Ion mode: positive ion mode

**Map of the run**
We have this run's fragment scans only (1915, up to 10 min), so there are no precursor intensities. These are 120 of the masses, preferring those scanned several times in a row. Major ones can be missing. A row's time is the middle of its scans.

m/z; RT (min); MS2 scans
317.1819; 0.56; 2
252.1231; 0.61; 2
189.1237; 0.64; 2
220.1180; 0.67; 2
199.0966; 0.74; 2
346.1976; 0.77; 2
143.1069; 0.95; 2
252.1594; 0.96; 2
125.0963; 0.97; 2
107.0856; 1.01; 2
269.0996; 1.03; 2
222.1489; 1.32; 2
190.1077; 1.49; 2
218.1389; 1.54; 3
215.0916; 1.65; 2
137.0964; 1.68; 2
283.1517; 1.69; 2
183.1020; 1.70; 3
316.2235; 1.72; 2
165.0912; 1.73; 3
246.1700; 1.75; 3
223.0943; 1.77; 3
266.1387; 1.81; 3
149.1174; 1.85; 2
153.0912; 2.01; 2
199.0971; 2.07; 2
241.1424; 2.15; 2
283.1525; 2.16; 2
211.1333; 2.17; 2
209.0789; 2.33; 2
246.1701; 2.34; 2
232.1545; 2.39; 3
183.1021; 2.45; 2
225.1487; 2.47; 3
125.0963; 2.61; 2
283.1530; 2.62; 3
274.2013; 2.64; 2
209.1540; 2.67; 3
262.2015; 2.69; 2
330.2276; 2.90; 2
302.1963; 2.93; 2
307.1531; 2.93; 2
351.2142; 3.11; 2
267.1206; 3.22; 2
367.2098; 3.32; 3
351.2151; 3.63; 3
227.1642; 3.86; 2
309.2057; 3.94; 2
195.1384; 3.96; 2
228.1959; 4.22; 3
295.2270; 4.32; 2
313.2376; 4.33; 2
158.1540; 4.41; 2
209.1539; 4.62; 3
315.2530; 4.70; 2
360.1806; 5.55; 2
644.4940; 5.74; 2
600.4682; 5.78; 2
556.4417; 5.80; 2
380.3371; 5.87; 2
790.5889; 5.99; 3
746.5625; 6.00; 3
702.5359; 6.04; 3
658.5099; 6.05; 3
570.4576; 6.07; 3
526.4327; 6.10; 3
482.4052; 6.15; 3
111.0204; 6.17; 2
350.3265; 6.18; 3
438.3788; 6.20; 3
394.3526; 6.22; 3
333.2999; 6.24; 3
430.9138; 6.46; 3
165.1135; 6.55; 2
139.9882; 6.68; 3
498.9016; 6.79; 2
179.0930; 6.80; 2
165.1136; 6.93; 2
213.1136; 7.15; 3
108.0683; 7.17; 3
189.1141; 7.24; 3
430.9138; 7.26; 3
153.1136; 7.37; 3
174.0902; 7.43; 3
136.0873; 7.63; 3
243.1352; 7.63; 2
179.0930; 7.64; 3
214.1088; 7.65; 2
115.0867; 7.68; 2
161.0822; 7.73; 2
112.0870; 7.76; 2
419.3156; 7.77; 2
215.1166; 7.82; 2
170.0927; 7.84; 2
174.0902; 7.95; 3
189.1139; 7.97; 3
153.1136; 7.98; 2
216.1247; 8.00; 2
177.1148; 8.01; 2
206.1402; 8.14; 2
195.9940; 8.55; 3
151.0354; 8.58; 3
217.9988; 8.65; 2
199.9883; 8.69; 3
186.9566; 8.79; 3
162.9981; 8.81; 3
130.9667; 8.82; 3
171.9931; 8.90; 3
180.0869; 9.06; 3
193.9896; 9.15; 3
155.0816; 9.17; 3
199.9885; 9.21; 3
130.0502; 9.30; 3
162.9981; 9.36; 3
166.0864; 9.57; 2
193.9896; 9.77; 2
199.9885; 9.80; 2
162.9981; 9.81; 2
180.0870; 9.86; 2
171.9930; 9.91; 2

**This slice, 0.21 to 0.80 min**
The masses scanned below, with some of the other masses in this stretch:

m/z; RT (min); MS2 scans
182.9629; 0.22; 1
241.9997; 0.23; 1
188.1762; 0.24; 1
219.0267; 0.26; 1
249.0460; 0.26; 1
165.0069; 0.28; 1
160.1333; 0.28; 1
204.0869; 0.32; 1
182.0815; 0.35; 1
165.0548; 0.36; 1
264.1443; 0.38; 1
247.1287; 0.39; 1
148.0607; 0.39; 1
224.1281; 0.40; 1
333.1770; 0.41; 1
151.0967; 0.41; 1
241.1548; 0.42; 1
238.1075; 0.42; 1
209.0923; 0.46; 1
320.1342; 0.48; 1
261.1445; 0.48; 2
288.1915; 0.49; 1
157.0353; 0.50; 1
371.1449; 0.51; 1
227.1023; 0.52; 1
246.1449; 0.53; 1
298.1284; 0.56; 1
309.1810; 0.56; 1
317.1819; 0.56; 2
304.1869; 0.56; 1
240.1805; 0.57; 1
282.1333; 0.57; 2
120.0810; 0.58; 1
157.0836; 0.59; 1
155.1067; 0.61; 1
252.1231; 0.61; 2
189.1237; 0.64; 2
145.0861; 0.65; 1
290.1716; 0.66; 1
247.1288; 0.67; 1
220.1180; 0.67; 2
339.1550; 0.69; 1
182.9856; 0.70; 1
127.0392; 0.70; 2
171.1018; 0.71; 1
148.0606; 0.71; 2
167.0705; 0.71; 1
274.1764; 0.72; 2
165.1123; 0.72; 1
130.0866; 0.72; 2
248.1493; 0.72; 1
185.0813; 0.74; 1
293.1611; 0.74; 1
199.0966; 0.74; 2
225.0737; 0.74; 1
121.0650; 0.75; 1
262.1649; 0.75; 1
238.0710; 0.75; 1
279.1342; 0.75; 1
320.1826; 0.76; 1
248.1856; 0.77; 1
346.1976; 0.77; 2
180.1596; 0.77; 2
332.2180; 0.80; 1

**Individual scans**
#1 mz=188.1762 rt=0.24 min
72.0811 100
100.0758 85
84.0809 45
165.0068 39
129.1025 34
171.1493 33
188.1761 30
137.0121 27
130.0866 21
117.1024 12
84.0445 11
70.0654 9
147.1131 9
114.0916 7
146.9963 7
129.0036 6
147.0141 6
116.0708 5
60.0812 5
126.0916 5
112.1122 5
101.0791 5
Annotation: [M+H]+ of C9H21N3O. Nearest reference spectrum N1-Acetylspermidine, C(C)(=O)NCCCNCCCCN; the fit is partial, so an isomer is as likely. (Organic acids and derivatives / Carboximidic acids and derivatives).
Assigned peaks:
  188.1761 C9H22N3O+ precursor
  171.1493 C9H19N2O+ (NH3 lost)
  129.1025 C6H13N2O+ (C3H9N lost)
  117.1024 C5H13N2O+ (C4H9N lost)
  114.0916 C6H12NO+ (C3H10N2 lost)
  112.1122 C7H14N+ (C2H8N2O lost)
  100.0758 C5H10NO+ (C4H12N2 lost)
  84.0809 C5H10N+
  84.0445 C4H6NO+
  72.0811 C4H10N+
  70.0654 C4H8N+
  60.0812 C3H10N+

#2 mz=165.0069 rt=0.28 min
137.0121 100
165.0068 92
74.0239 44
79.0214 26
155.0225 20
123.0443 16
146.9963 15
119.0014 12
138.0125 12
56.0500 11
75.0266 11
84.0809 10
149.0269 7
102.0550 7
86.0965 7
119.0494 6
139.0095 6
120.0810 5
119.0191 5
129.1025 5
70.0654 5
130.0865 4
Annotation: Ion formula C5H6KN2O2+; adduct and structure open. May be an in-source fragment.
Assigned peaks:
  165.0068 C5H6KN2O2+ precursor
  146.9963 C5H4KN2O+ (H2O lost)
  137.0121 C4H6KN2O+ (CO lost)
  119.0014 C4H4KN2+ (CH2O2 lost)
  74.0239 C2H4NO2+ (C3H2KN lost)
  56.0500 C3H6N+

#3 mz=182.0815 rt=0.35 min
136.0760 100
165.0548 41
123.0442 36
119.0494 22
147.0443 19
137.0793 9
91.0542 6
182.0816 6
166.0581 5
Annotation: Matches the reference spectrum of Tyrosine. Formula C9H11NO3, ion [M+H]+, structure NC(Cc1ccc(O)cc1)C(=O)O. Compound class: Carboxylic acids and derivatives.
Assigned peaks:
  182.0816 C9H12NO3+ precursor
  165.0548 C9H9O3+ (NH3 lost)
  147.0443 C9H7O2+ (H2O + NH3 lost)
  136.0760 C8H10NO+ (CH2O2 lost)
  123.0442 C7H7O2+ (C2H5NO lost)
  119.0494 C8H7O+ (CH5NO2 lost)
  91.0542 C7H7+ (C2H5NO3 lost)

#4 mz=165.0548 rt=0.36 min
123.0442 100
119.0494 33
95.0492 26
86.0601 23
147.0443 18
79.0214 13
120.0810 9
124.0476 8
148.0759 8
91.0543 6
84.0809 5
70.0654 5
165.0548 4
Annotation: Comes out with scan 3, and together they fit one molecule, C9H11NO3, as [M+H]+ there and [M+H-NH3]+ here. That would make the ion C9H9O3+.
Assigned peaks:
  165.0548 C9H9O3+ precursor
  147.0443 C9H7O2+ (H2O lost)
  123.0442 C7H7O2+ (C2H2O lost)
  119.0494 C8H7O+ (CH2O2 lost)
  95.0492 C6H7O+ (C3H2O2 lost)
  91.0543 C7H7+ (C2H2O3 lost)

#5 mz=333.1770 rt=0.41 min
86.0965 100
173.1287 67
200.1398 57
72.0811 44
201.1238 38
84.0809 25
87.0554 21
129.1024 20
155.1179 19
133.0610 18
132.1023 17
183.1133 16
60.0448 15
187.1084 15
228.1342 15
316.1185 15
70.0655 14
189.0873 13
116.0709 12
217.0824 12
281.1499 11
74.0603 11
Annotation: Ion C13H25N4O6+, likely [M+H]+ of C13H24N4O6; structure open.
Assigned peaks:
  228.1342 C10H18N3O3+
  217.0824 C8H13N2O5+
  201.1238 C9H17N2O3+
  200.1398 C9H18N3O2+
  189.0873 C7H13N2O4+
  187.1084 C8H15N2O3+
  183.1133 C9H15N2O2+
  173.1287 C8H17N2O2+
  155.1179 C8H15N2O+
  133.0610 C4H9N2O3+
  132.1023 C6H14NO2+
  129.1024 C6H13N2O+
  116.0709 C5H10NO2+
  87.0554 C3H7N2O+
  86.0965 C5H12N+
  84.0809 C5H10N+
  74.0603 C3H8NO+
  72.0811 C4H10N+
  70.0655 C4H8N+
  60.0448 C2H6NO+

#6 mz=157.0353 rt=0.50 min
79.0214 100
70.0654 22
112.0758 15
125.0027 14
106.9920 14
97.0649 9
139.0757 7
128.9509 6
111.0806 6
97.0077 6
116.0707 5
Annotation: Possibly a dimer of the ion at 79.0214.

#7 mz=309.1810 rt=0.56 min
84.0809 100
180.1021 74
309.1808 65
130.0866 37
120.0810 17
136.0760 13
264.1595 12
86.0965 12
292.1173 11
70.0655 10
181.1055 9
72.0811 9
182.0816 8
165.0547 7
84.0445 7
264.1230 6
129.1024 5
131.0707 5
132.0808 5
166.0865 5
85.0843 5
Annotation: Tentative composition C16H25N2O4+.
Assigned peaks:
  309.1808 C16H25N2O4+ precursor
  264.1595 C15H22NO3+ (CH3NO lost)
  264.1230 C14H18NO4+ (C2H7N lost)
  182.0816 C9H12NO3+
  180.1021 C10H14NO2+
  166.0865 C9H12NO2+
  165.0547 C9H9O3+
  136.0760 C8H10NO+
  132.0808 C9H10N+
  131.0707 C6H11O3+
  130.0866 C6H12NO2+
  129.1024 C6H13N2O+
  120.0810 C8H10N+
  86.0965 C5H12N+
  84.0809 C5H10N+
  84.0445 C4H6NO+
  72.0811 C4H10N+
  70.0655 C4H8N+

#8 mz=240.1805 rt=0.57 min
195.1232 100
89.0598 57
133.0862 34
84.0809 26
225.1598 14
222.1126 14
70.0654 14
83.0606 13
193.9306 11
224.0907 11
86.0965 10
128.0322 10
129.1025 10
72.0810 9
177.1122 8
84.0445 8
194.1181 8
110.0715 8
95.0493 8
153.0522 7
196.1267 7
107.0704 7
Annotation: Ion formula C10H26NO5+; adduct and structure open. Class: Organooxygen compounds. A better scan would help confirm this.
Assigned peaks:
  195.1232 C8H19O5+ (C2H7N lost)
  177.1122 C8H17O4+
  107.0704 C4H11O3+
  95.0493 C6H7O+
  89.0598 C4H9O2+

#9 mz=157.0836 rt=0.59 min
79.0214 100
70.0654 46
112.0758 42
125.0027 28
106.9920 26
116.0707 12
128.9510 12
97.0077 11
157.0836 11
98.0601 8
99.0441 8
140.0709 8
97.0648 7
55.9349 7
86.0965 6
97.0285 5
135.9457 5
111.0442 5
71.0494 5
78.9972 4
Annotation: Low-mass fragments fit 116.0707 C5H10NO2+, 112.0758 C6H10NO+, 99.0441 C5H7O2+, 98.0601 C5H8NO+, 97.0285 C5H5O2+.

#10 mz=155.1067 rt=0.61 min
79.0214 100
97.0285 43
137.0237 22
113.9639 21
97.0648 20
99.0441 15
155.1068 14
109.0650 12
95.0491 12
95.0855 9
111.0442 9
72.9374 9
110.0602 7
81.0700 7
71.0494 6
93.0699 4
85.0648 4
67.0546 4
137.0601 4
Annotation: Ion formula C9H15O2+; adduct and structure open. A better scan would help confirm this.

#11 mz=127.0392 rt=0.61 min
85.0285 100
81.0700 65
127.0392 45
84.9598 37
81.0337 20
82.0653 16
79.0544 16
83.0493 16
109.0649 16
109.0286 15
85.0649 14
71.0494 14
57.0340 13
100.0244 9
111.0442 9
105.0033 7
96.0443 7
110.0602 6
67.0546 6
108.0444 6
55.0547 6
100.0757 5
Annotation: Ion formula C6H7O3+; adduct and structure open.
Assigned peaks:
  127.0392 C6H7O3+ precursor
  109.0286 C6H5O2+ (H2O lost)
  85.0285 C4H5O2+ (C2H2O lost)
  83.0493 C5H7O+ (CO2 lost)
  81.0337 C5H5O+ (CH2O2 lost)
  71.0494 C4H7O+ (C2O2 lost)
  57.0340 C3H5O+ (C3H2O2 lost)
  55.0547 C4H7+ (C2O3 lost)

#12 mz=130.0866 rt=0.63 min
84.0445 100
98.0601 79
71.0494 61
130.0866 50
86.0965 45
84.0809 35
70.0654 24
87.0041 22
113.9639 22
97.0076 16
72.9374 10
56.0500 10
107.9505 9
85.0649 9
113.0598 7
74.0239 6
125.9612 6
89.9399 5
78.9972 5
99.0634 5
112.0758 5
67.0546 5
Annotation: Ion C6H12NO2+, likely [M+H]+ of C6H11NO2; structure open.
Assigned peaks:
  130.0866 C6H12NO2+ precursor
  113.0598 C6H9O2+ (NH3 lost)
  112.0758 C6H10NO+ (H2O lost)
  98.0601 C5H8NO+ (CH4O lost)
  86.0965 C5H12N+ (CO2 lost)
  85.0649 C5H9O+ (CH3NO lost)
  84.0809 C5H10N+ (CH2O2 lost)
  84.0445 C4H6NO+ (C2H6O lost)
  74.0239 C2H4NO2+ (C4H8 lost)
  71.0494 C4H7O+ (C2H5NO lost)
  70.0654 C4H8N+ (C2H4O2 lost)
  67.0546 C5H7+ (CH5NO2 lost)
  56.0500 C3H6N+ (C3H6O2 lost)

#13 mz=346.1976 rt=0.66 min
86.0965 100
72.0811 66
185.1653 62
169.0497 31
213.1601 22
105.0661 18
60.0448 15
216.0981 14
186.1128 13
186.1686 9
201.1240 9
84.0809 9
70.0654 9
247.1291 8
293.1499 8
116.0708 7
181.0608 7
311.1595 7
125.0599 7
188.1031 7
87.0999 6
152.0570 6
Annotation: Ion C15H28N3O6+, likely [M+H]+ of C15H27N3O6; structure open. Class: Polypeptides.
Possible structures for C15H27N3O6 [M+H]+ (probability):
  Val-Leu-Asp, CC(C)CC(NC(=O)C(N)C(C)C)C(=O)NC(CC(=O)O)C(=O)O 0.11
  Val-Ile-Asp, CCC(C)C(NC(=O)C(N)C(C)C)C(=O)NC(CC(=O)O)C(=O)O 0.05
  Leu-Val-Asp, CC(C)CC(N)C(=O)NC(C(=O)NC(CC(=O)O)C(=O)O)C(C)C 0.03
  not listed 0.81
Assigned peaks:
  311.1595 C15H23N2O5+ (H2O + NH3 lost)
  293.1499 C15H21N2O4+ (2 H2O + NH3 lost)
  247.1291 C10H19N2O5+ (C5H9NO lost)
  216.0981 C8H14N3O4+
  213.1601 C11H21N2O2+
  201.1240 C9H17N2O3+
  188.1031 C7H14N3O3+
  186.1128 C9H16NO3+
  185.1653 C10H21N2O+
  181.0608 C8H9N2O3+
  169.0497 C8H9O4+
  125.0599 C7H9O2+
  116.0708 C5H10NO2+
  105.0661 C3H9N2O2+
  86.0965 C5H12N+
  84.0809 C5H10N+
  72.0811 C4H10N+
  70.0654 C4H8N+
  60.0448 C2H6NO+

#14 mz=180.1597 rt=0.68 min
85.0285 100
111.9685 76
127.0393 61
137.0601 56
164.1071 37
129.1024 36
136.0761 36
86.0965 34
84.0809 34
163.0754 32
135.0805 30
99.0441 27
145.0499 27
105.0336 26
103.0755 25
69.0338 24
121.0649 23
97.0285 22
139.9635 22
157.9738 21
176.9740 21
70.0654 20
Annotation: Not annotated.

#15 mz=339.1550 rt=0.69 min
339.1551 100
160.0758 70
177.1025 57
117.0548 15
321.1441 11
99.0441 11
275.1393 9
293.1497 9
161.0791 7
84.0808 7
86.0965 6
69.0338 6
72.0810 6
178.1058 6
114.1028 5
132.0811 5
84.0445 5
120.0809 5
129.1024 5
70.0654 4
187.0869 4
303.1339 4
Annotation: Ion C16H23N2O6+, likely [M+H]+ of C16H22N2O6; structure open. Class: Indoles and derivatives.
Assigned peaks:
  339.1551 C16H23N2O6+ precursor
  321.1441 C16H21N2O5+ (H2O lost)
  303.1339 C16H19N2O4+ (2 H2O lost)
  293.1497 C15H21N2O4+ (CH2O2 lost)
  275.1393 C15H19N2O3+ (CH2O2 + H2O lost)
  187.0869 C11H11N2O+
  177.1025 C10H13N2O+
  160.0758 C10H10NO+
  132.0811 C9H10N+
  129.1024 C6H13N2O+
  120.0809 C8H10N+
  117.0548 C5H9O3+
  99.0441 C5H7O2+
  86.0965 C5H12N+
  84.0808 C5H10N+
  84.0445 C4H6NO+
  72.0810 C4H10N+
  70.0654 C4H8N+
  69.0338 C4H5O+

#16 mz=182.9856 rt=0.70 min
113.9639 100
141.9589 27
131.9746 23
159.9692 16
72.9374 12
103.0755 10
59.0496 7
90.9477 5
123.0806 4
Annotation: Likely inorganic or metal-containing ion.

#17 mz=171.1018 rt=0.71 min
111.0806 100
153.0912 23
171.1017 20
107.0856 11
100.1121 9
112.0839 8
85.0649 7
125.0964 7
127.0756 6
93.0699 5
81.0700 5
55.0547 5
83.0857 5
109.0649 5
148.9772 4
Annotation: Level 3: related to the [M+H]+ ion of 6-[(2Z)-pent-2-en-1-yl]oxan-2-one, CCC=CCC1CCCC(=O)O1, with +O -CH2 (+1.9793 Da). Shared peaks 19, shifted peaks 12. So [M+H]+ of C9H14O3. Treat the relationship as a lead only.
Assigned peaks:
  171.1017 C9H15O3+ precursor
  153.0912 C9H13O2+ (H2O lost)
  127.0756 C7H11O2+ (C2H4O lost)
  125.0964 C8H13O+ (CH2O2 lost)
  111.0806 C7H11O+ (C2H4O2 lost)
  109.0649 C7H9O+ (C2H6O2 lost)
  107.0856 C8H11+ (CH2O2 + H2O lost)
  93.0699 C7H9+ (C2H6O3 lost)
  85.0649 C5H9O+ (C4H6O2 lost)
  83.0857 C6H11+ (C3H4O3 lost)
  81.0700 C6H9+ (C3H6O3 lost)
  55.0547 C4H7+

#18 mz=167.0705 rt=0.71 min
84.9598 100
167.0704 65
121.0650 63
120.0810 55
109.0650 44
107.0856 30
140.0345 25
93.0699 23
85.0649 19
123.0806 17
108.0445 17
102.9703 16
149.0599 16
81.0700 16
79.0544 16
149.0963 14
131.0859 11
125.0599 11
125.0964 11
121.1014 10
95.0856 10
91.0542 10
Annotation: Mass differences fit H2O to 149.0599, CO2 to 123.0806, CH2O2 to 121.0650, C2H2O3 to 93.0699. Low-mass fragments fit 125.0599 C7H9O2+, 123.0806 C8H11O+, 121.0650 C8H9O+, 109.0650 C7H9O+, 108.0445 C6H6NO+, 107.0856 C8H11+, 95.0856 C7H11+, 93.0699 C7H9+, 91.0542 C7H7+, 85.0649 C5H9O+, 81.0700 C6H9+, 79.0544 C6H7+.

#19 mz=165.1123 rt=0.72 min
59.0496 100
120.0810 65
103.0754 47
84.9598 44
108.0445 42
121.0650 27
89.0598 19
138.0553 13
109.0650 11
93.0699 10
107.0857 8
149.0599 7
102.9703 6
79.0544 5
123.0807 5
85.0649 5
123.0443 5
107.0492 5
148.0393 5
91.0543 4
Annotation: Low-mass fragments fit 120.0810 C8H10N+, 103.0754 C5H11O2+, 89.0598 C4H9O2+, 59.0496 C3H7O+. Commonly read as 120.0810 (phenylalanine immonium), 89.0598 (polyethylene glycol unit), though other structures fit.

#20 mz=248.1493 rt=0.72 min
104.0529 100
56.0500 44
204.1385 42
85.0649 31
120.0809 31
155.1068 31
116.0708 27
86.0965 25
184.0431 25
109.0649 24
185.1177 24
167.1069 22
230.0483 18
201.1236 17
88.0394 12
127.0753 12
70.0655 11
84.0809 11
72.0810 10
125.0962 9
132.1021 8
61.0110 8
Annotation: Ion formula C11H22NO5+; adduct and structure open. A better scan would help confirm this.
Assigned peaks:
  185.1177 C10H17O3+ (CH5NO2 lost)
  167.1069 C10H15O2+
  155.1068 C9H15O2+ (C2H7NO3 lost)
  127.0753 C7H11O2+
  125.0962 C8H13O+
  109.0649 C7H9O+
  85.0649 C5H9O+

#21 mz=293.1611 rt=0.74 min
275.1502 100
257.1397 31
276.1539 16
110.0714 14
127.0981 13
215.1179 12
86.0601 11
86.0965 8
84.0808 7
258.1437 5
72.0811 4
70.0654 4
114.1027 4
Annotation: Formula only (level 4): C14H20N4O3, [M+H]+.
Assigned peaks:
  275.1502 C14H19N4O2+ (H2O lost)
  257.1397 C14H17N4O+ (2 H2O lost)
  215.1179 C13H15N2O+ (CH6N2O2 lost)
  127.0981 C5H11N4+
  114.1027 C5H12N3+
  110.0714 C5H8N3+
  86.0965 C5H12N+
  86.0601 C4H8NO+
  84.0808 C5H10N+
  72.0811 C4H10N+
  70.0654 C4H8N+

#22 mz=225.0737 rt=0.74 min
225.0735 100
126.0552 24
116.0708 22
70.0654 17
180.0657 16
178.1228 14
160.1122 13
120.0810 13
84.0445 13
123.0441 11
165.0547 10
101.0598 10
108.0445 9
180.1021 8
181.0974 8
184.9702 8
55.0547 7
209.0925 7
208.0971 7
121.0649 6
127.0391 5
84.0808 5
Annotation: Low-mass fragments fit 127.0391 C6H7O3+, 120.0810 C8H10N+, 116.0708 C5H10NO2+, 108.0445 C6H6NO+, 101.0598 C5H9O2+, 84.0445 C4H6NO+, 70.0654 C4H8N+, 55.0547 C4H7+. Commonly read as 120.0810 (phenylalanine immonium), 84.0445 (glutamate or glutamine fragment), 70.0654 (proline immonium), though other structures fit.

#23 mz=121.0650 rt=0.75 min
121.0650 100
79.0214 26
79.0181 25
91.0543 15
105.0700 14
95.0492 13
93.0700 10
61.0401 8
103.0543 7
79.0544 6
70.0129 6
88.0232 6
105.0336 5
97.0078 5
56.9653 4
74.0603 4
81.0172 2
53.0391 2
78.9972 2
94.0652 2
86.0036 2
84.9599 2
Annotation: Ion formula C8H9O+; adduct and structure open.
Assigned peaks:
  121.0650 C8H9O+ precursor
  105.0336 C7H5O+ (CH4 lost)
  103.0543 C8H7+ (H2O lost)
  95.0492 C6H7O+ (C2H2 lost)
  93.0700 C7H9+ (CO lost)
  91.0543 C7H7+ (CH2O lost)
  79.0544 C6H7+ (C2H2O lost)
  79.0181 C5H3O+ (C3H6 lost)
  53.0391 C4H5+ (C4H4O lost)

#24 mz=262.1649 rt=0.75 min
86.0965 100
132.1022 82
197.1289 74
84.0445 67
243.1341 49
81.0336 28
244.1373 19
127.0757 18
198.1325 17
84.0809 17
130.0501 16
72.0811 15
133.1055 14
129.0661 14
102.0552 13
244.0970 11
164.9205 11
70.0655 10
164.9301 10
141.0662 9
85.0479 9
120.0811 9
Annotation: Tentative composition C12H24NO5+. A better scan would help confirm this.
Assigned peaks:
  132.1022 C6H14NO2+
  130.0501 C5H8NO3+
  127.0757 C7H11O2+
  120.0811 C8H10N+
  102.0552 C4H8NO2+
  86.0965 C5H12N+
  84.0809 C5H10N+
  84.0445 C4H6NO+
  81.0336 C5H5O+
  72.0811 C4H10N+
  70.0655 C4H8N+

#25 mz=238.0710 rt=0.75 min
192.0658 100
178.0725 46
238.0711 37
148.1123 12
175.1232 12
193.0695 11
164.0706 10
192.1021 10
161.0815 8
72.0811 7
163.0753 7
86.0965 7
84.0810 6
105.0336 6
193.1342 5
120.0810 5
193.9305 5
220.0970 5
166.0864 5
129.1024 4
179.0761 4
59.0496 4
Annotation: Ion C11H12NO5+, likely [M+H]+ of C11H11NO5; structure open.
Assigned peaks:
  238.0711 C11H12NO5+ precursor
  192.0658 C10H10NO3+ (CH2O2 lost)
  166.0864 C9H12NO2+ (C2O3 lost)
  164.0706 C9H10NO2+ (C2H2O3 lost)
  163.0753 C10H11O2+ (CHNO3 lost)
  120.0810 C8H10N+
  105.0336 C7H5O+
  59.0496 C3H7O+

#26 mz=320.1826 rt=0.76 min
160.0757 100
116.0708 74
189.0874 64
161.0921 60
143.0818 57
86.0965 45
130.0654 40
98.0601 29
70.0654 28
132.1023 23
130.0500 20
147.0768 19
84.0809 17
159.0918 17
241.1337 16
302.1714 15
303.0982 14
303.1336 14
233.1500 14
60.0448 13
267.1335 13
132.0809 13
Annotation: Ion C13H26N3O6+, likely [M+H]+ of C13H25N3O6; structure open. Class: Carboxylic acids and derivatives.
Possible structures for C13H25N3O6 [M+H]+ (probability):
  Ser-Thr-Ile, CCC(C)C(NC(=O)C(NC(=O)C(N)CO)C(C)O)C(=O)O 0.11
  Ser-Thr-Leu, CC(C)CC(NC(=O)C(NC(=O)C(N)CO)C(C)O)C(=O)O 0.09
  not listed 0.80
Assigned peaks:
  302.1714 C13H24N3O5+ (H2O lost)
  267.1335 C13H19N2O4+ (2 H2O + NH3 lost)
  233.1500 C10H21N2O4+ (C3H5NO2 lost)
  189.0874 C7H13N2O4+
  161.0921 C6H13N2O3+
  160.0757 C10H10NO+
  159.0918 C10H11N2+
  147.0768 C5H11N2O3+
  143.0818 C6H11N2O2+
  132.1023 C6H14NO2+
  132.0809 C9H10N+
  130.0654 C9H8N+
  130.0500 C5H8NO3+
  116.0708 C5H10NO2+
  98.0601 C5H8NO+
  86.0965 C5H12N+
  84.0809 C5H10N+
  70.0654 C4H8N+
  60.0448 C2H6NO+

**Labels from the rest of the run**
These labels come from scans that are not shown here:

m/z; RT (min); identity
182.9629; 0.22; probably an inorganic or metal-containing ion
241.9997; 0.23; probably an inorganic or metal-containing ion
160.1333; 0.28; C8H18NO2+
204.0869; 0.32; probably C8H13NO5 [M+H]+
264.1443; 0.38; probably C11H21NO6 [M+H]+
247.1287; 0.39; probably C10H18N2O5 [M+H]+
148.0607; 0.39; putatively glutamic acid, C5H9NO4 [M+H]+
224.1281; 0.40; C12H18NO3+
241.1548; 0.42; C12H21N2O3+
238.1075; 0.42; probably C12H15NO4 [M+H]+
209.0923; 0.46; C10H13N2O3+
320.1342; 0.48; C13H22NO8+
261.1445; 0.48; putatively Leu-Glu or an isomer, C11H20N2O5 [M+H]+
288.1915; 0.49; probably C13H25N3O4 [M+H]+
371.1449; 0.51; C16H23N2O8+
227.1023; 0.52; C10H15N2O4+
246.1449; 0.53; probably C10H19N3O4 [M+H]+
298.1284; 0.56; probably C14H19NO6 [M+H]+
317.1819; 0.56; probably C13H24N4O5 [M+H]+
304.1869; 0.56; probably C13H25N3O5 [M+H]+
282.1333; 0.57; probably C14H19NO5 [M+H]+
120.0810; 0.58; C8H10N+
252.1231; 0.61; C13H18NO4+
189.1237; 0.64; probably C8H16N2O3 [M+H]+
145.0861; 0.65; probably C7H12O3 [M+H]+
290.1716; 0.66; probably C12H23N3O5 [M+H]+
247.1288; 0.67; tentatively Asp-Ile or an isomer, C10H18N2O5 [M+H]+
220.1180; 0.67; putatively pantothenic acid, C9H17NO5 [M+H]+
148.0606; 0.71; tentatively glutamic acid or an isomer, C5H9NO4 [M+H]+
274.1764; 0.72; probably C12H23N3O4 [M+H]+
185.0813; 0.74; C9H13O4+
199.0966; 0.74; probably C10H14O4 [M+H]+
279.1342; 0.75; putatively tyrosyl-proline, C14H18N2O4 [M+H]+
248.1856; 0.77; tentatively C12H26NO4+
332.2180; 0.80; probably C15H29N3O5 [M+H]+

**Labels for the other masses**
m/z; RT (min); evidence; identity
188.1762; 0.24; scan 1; tentatively N1-Acetylspermidine or an isomer, C9H21N3O [M+H]+
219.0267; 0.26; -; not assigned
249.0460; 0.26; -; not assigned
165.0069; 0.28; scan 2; probably C5H6KN2O2+
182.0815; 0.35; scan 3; putatively Tyrosine, C9H11NO3 [M+H]+
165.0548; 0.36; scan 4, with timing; probably [M+H-NH3]+ of the molecule that gives 182.0815 (putatively Tyrosine)
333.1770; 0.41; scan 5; probably C13H24N4O6 [M+H]+
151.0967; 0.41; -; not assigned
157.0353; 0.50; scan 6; not assigned
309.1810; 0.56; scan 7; tentatively C16H25N2O4+
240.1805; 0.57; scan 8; probably C10H26NO5+
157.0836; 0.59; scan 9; not assigned
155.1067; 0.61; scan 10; probably C9H15O2+
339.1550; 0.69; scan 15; probably C16H22N2O6 [M+H]+
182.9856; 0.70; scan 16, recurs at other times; probably an inorganic or metal-containing ion (perhaps background, or a peak's tail)
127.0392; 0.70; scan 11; C6H7O3+
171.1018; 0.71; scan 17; probably C9H14O3 [M+H]+
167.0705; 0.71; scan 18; not assigned
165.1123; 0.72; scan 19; not assigned
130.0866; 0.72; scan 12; probably C6H11NO2 [M+H]+
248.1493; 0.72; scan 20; probably C11H22NO5+
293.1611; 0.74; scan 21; probably C14H20N4O3 [M+H]+
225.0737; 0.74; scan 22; not assigned
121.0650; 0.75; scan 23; C8H9O+
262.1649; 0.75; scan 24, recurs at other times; tentatively C12H24NO5+ (perhaps background, or a peak's tail)
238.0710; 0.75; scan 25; probably C11H11NO5 [M+H]+
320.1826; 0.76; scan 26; probably C13H25N3O6 [M+H]+
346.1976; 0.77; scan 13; probably C15H27N3O6 [M+H]+
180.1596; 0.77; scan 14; not assigned

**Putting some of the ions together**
- At 0.35 min, 2 masses probably come from one molecule, putatively Tyrosine (C9H11NO3): 182.0815 [M+H]+ and 165.0548 [M+H-NH3]+.